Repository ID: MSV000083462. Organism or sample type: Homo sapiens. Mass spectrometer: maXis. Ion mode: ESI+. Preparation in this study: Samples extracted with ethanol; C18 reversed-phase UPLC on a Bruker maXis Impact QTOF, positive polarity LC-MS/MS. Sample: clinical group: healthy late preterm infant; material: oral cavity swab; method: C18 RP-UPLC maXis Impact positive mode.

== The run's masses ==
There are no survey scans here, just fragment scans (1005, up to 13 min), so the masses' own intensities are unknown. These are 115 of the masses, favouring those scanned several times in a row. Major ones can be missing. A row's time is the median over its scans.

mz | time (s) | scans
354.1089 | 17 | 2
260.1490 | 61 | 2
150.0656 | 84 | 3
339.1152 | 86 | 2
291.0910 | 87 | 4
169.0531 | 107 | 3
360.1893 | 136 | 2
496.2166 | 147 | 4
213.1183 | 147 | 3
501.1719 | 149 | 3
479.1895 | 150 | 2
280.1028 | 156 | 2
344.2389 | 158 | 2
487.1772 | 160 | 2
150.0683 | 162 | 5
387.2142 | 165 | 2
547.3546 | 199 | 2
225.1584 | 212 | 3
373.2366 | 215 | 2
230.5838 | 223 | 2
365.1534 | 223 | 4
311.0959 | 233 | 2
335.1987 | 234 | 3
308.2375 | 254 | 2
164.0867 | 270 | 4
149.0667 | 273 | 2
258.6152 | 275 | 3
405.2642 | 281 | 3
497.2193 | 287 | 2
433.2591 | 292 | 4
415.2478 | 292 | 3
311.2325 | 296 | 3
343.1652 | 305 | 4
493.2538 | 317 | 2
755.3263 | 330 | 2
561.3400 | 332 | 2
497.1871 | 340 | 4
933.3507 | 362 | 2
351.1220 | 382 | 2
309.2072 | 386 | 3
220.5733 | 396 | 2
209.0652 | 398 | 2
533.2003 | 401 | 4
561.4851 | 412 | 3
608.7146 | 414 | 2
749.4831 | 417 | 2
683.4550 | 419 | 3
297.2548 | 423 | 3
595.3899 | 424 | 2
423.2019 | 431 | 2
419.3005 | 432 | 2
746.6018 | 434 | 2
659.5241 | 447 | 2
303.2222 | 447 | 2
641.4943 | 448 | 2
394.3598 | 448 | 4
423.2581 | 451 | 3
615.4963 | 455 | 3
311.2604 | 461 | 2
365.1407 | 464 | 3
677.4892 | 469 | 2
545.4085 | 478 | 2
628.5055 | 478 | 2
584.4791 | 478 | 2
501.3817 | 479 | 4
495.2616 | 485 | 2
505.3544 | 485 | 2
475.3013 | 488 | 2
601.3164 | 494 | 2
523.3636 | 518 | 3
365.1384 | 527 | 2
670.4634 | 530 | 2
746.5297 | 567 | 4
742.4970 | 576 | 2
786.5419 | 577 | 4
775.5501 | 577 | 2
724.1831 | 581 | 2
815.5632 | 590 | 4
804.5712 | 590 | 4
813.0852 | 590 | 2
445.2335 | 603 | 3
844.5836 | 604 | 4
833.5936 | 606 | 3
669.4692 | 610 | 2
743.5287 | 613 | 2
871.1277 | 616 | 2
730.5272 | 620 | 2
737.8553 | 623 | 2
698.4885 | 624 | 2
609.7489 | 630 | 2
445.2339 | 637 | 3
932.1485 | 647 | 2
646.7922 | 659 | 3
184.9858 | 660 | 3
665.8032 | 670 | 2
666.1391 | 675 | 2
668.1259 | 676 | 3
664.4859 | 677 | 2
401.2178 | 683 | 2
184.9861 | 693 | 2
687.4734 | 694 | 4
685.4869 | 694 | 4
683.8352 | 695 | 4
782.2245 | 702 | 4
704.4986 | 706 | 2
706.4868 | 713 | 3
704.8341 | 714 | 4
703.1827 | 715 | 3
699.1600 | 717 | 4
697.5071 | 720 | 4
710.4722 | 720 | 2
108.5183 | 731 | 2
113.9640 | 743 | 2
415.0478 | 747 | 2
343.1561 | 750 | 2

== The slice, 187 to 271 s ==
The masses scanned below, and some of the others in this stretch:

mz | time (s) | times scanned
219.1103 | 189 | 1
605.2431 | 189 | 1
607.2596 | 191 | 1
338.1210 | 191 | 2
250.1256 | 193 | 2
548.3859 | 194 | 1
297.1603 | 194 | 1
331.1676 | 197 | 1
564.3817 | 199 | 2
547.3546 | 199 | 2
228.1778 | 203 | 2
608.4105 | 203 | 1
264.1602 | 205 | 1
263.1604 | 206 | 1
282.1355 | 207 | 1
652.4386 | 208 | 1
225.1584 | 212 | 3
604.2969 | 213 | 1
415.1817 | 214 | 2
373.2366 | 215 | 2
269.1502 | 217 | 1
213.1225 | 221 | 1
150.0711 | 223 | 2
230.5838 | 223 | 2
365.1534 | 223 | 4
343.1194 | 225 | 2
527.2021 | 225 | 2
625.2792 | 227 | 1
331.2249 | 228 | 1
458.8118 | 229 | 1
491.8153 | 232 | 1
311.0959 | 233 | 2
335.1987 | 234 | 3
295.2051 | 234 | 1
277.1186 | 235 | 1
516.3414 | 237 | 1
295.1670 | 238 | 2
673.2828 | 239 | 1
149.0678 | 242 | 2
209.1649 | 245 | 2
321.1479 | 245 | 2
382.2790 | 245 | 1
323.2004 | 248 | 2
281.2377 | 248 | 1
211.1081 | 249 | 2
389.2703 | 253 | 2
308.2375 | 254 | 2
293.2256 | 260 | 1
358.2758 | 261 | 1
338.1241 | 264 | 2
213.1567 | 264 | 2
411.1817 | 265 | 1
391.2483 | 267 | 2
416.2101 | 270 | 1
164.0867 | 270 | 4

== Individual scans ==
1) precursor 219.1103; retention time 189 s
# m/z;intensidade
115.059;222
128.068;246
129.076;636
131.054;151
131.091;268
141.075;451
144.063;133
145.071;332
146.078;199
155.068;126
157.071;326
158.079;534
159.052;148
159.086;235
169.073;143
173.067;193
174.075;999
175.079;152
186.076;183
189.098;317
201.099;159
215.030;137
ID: Mass differences fit H2O to 201.099, CH2O to 189.098, C2H6O to 173.067. Formula candidates: C7H15N4O4+, score 0.44. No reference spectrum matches.

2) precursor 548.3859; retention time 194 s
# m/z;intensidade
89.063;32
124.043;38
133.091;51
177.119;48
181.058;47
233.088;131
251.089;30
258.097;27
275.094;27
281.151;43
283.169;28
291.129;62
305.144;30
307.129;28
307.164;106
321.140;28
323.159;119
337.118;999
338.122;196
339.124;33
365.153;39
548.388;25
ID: Ion formula probably C32H55NO4P+. The call may need more than this one scan. Much of the strong signal is not assigned to this ion.

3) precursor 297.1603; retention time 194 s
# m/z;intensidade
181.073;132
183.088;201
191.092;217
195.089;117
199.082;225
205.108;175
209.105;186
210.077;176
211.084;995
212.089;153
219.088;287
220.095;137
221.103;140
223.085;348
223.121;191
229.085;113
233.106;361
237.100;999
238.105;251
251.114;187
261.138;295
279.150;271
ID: Ion formula probably C18H21N2O2+. This scan alone may not settle the call. Confidence 0.74.
Peak assignments: 209.105 = C14H13N2+ loss of C4H8O2 | 223.085 = C14H11N2O+ loss of C4H10O | 223.121 = C15H15N2+ loss of C3H6O2 | 233.106 = C16H13N2+ | 237.100 = C15H13N2O+ loss of C3H8O | 261.138 = C18H17N2+ loss of 2 H2O | 279.150 = C18H19N2O+ loss of H2O

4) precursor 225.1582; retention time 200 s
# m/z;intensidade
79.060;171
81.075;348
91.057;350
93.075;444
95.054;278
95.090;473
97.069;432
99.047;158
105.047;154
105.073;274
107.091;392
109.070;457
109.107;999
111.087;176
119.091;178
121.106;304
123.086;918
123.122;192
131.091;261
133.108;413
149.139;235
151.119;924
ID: No formula scored well. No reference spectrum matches.

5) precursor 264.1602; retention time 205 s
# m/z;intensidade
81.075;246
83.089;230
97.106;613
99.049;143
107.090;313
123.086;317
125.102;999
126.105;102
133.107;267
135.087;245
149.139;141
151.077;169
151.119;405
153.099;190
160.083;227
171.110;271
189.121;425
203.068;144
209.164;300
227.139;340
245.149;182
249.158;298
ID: Ion formula probably C15H22NO3+. The call may need more than this one scan. Much of the strong signal is not assigned to this ion.

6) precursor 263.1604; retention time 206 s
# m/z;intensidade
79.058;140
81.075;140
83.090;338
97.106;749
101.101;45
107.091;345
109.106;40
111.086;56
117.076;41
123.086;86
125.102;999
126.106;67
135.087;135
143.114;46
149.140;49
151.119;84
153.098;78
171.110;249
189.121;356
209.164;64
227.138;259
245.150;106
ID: Mass differences fit H2O to 245.150, 2 H2O to 227.138. No formula scored well. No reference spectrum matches.

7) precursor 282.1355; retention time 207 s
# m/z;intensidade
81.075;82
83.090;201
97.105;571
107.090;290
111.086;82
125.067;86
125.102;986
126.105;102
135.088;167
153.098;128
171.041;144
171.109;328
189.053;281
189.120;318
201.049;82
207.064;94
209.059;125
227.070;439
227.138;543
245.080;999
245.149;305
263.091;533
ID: Ion formula probably C13H17N5NaO+. This ion alone may not settle the call. Much of the strong signal is not assigned to this ion.

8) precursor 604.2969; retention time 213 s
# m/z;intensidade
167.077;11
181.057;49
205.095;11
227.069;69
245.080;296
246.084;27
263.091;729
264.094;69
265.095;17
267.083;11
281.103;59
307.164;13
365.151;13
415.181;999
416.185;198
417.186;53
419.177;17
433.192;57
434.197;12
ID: Formula candidates: C28H46NO13+, score 0.20. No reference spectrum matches.

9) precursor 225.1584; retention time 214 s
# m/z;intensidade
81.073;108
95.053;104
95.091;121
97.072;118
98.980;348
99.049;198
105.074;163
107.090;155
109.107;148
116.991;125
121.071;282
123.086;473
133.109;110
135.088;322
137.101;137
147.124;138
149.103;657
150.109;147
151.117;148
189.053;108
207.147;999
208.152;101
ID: Mass differences fit H2O to 207.147. Low-mass fragments fit 147.124 C5H15N4O+. No formula scored well. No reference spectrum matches.

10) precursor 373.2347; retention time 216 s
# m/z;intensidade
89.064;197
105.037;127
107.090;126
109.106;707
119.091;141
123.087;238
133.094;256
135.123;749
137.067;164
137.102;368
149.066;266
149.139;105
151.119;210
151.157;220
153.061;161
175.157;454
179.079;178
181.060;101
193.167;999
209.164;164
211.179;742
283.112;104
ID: Mass differences fit C6H10O5 to 211.179. Low-mass fragments fit 149.139 C5H17N4O+. No formula scored well. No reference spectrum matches.

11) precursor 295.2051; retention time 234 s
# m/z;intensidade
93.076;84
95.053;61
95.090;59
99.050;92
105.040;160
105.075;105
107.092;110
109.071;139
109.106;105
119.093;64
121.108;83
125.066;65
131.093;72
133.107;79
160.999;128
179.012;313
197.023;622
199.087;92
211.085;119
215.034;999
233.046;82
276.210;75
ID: No formula scored well. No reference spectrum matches.

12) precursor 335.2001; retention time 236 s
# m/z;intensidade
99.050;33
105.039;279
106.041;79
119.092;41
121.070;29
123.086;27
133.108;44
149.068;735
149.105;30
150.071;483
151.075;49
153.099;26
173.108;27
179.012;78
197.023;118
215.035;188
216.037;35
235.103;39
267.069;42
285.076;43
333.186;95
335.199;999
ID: Formula candidates: C15H31N2O4S+, score 0.08. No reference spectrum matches.

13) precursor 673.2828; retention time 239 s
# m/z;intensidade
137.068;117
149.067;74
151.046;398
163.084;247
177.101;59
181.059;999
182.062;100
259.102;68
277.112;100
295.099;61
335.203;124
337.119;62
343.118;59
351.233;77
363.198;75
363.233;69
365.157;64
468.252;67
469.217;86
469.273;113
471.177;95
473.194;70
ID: No formula scored well. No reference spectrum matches.

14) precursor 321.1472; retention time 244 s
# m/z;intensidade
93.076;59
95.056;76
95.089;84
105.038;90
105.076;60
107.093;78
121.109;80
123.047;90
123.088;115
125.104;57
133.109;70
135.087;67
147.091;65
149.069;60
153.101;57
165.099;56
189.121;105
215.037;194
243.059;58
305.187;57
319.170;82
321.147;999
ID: Ion formula probably C16H26KO4+. This ion alone may not settle the call.

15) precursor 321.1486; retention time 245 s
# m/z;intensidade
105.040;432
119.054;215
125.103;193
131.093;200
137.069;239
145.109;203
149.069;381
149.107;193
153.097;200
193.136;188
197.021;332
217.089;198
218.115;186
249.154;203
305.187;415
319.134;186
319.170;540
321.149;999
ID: Ion formula C19H22NaO3+; adduct and structure open. This ion alone may not settle the call. Much of the strong signal is not assigned to this ion.

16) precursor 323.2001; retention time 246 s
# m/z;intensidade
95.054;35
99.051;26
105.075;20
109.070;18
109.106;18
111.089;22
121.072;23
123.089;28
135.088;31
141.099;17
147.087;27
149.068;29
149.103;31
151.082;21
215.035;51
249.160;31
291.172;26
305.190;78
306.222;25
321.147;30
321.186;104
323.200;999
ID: Mass differences fit H2O to 305.190, CH4O to 291.172. No formula scored well. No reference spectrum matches.

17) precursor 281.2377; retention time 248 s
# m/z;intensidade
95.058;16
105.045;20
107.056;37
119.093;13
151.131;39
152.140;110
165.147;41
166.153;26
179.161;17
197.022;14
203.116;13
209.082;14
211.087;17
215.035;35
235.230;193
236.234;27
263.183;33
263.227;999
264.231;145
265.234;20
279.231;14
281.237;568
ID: Mass differences fit H2O to 263.227, CH2O2 to 235.230. No formula scored well. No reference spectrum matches.

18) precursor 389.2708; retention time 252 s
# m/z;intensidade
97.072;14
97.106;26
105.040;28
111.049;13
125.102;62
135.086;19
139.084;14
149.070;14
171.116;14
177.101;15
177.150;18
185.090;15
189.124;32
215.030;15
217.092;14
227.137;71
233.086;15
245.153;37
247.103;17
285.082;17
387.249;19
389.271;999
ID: Ion formula probably C24H37O4+. This scan alone may not settle the call.

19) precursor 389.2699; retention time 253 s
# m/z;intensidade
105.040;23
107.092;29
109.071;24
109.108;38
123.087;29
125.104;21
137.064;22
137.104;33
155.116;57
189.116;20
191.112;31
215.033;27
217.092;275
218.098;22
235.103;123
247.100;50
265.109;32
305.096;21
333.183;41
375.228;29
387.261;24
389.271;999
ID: Ion formula probably C24H37O4+. This scan alone may not settle the call.

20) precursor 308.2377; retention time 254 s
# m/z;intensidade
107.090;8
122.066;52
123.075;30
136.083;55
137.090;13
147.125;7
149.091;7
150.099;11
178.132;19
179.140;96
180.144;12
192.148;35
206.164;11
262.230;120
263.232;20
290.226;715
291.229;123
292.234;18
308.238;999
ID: Mass differences fit H2O to 290.226, CH2O2 to 262.230. No formula scored well. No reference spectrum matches.

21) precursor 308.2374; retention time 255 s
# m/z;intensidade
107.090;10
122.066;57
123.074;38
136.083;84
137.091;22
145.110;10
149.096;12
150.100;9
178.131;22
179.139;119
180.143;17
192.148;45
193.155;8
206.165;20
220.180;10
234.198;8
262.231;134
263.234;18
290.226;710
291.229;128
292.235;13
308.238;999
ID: Mass differences fit H2O to 290.226, CH2O2 to 262.231. No formula scored well. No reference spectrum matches.

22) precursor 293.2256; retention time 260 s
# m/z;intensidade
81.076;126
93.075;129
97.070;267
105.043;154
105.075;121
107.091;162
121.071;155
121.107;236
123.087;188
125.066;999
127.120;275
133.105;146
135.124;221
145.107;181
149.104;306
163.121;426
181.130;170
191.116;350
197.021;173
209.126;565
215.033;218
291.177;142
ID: No formula scored well. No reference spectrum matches.

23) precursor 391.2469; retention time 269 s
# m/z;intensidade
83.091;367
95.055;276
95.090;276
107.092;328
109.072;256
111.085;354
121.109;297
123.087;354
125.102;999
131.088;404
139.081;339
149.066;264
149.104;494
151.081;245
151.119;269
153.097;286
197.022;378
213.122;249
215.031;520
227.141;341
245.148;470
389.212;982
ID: Ion formula probably C21H36NaO5+. This ion alone may not settle the call. Much of the strong signal is not assigned to this ion.

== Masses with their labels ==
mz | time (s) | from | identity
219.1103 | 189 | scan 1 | unknown
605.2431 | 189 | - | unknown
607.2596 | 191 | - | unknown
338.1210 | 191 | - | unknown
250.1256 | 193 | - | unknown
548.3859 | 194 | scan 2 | tentatively C32H55NO4P+ (the spectrum may be mixed)
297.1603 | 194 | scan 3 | tentatively C18H21N2O2+
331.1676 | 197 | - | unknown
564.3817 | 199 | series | likely an ethoxylated polymer, one of a series 44.026 Da apart in neutral mass
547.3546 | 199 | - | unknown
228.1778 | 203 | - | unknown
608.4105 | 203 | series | likely an ethoxylated polymer, one of a series 44.026 Da apart in neutral mass
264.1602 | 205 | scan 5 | tentatively C15H22NO3+ (the spectrum may be mixed)
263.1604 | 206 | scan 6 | unknown
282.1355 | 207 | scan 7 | tentatively C13H17N5NaO+ (the spectrum may be mixed)
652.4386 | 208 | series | likely an ethoxylated polymer, one of a series 44.026 Da apart in neutral mass
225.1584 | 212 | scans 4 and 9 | unknown
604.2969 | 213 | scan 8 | unknown
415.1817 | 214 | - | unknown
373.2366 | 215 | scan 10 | unknown
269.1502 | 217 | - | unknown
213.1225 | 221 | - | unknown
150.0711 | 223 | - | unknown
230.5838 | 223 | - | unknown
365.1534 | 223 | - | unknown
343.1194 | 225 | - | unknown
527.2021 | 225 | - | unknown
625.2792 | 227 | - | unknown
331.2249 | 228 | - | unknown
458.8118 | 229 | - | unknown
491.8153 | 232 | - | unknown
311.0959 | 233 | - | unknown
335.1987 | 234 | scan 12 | unknown
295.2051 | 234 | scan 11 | unknown
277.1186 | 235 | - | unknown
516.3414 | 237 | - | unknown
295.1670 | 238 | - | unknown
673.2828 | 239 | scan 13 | unknown
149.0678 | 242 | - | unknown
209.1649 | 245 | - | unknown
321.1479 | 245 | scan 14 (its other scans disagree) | tentatively C16H26KO4+
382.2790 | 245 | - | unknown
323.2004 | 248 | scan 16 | unknown
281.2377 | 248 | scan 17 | unknown
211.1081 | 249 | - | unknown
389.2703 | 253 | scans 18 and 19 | tentatively C24H37O4+
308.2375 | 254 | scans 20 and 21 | unknown
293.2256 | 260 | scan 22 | unknown
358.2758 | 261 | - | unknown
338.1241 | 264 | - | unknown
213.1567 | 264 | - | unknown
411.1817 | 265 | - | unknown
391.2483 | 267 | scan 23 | tentatively C21H36NaO5+ (the spectrum may be mixed)
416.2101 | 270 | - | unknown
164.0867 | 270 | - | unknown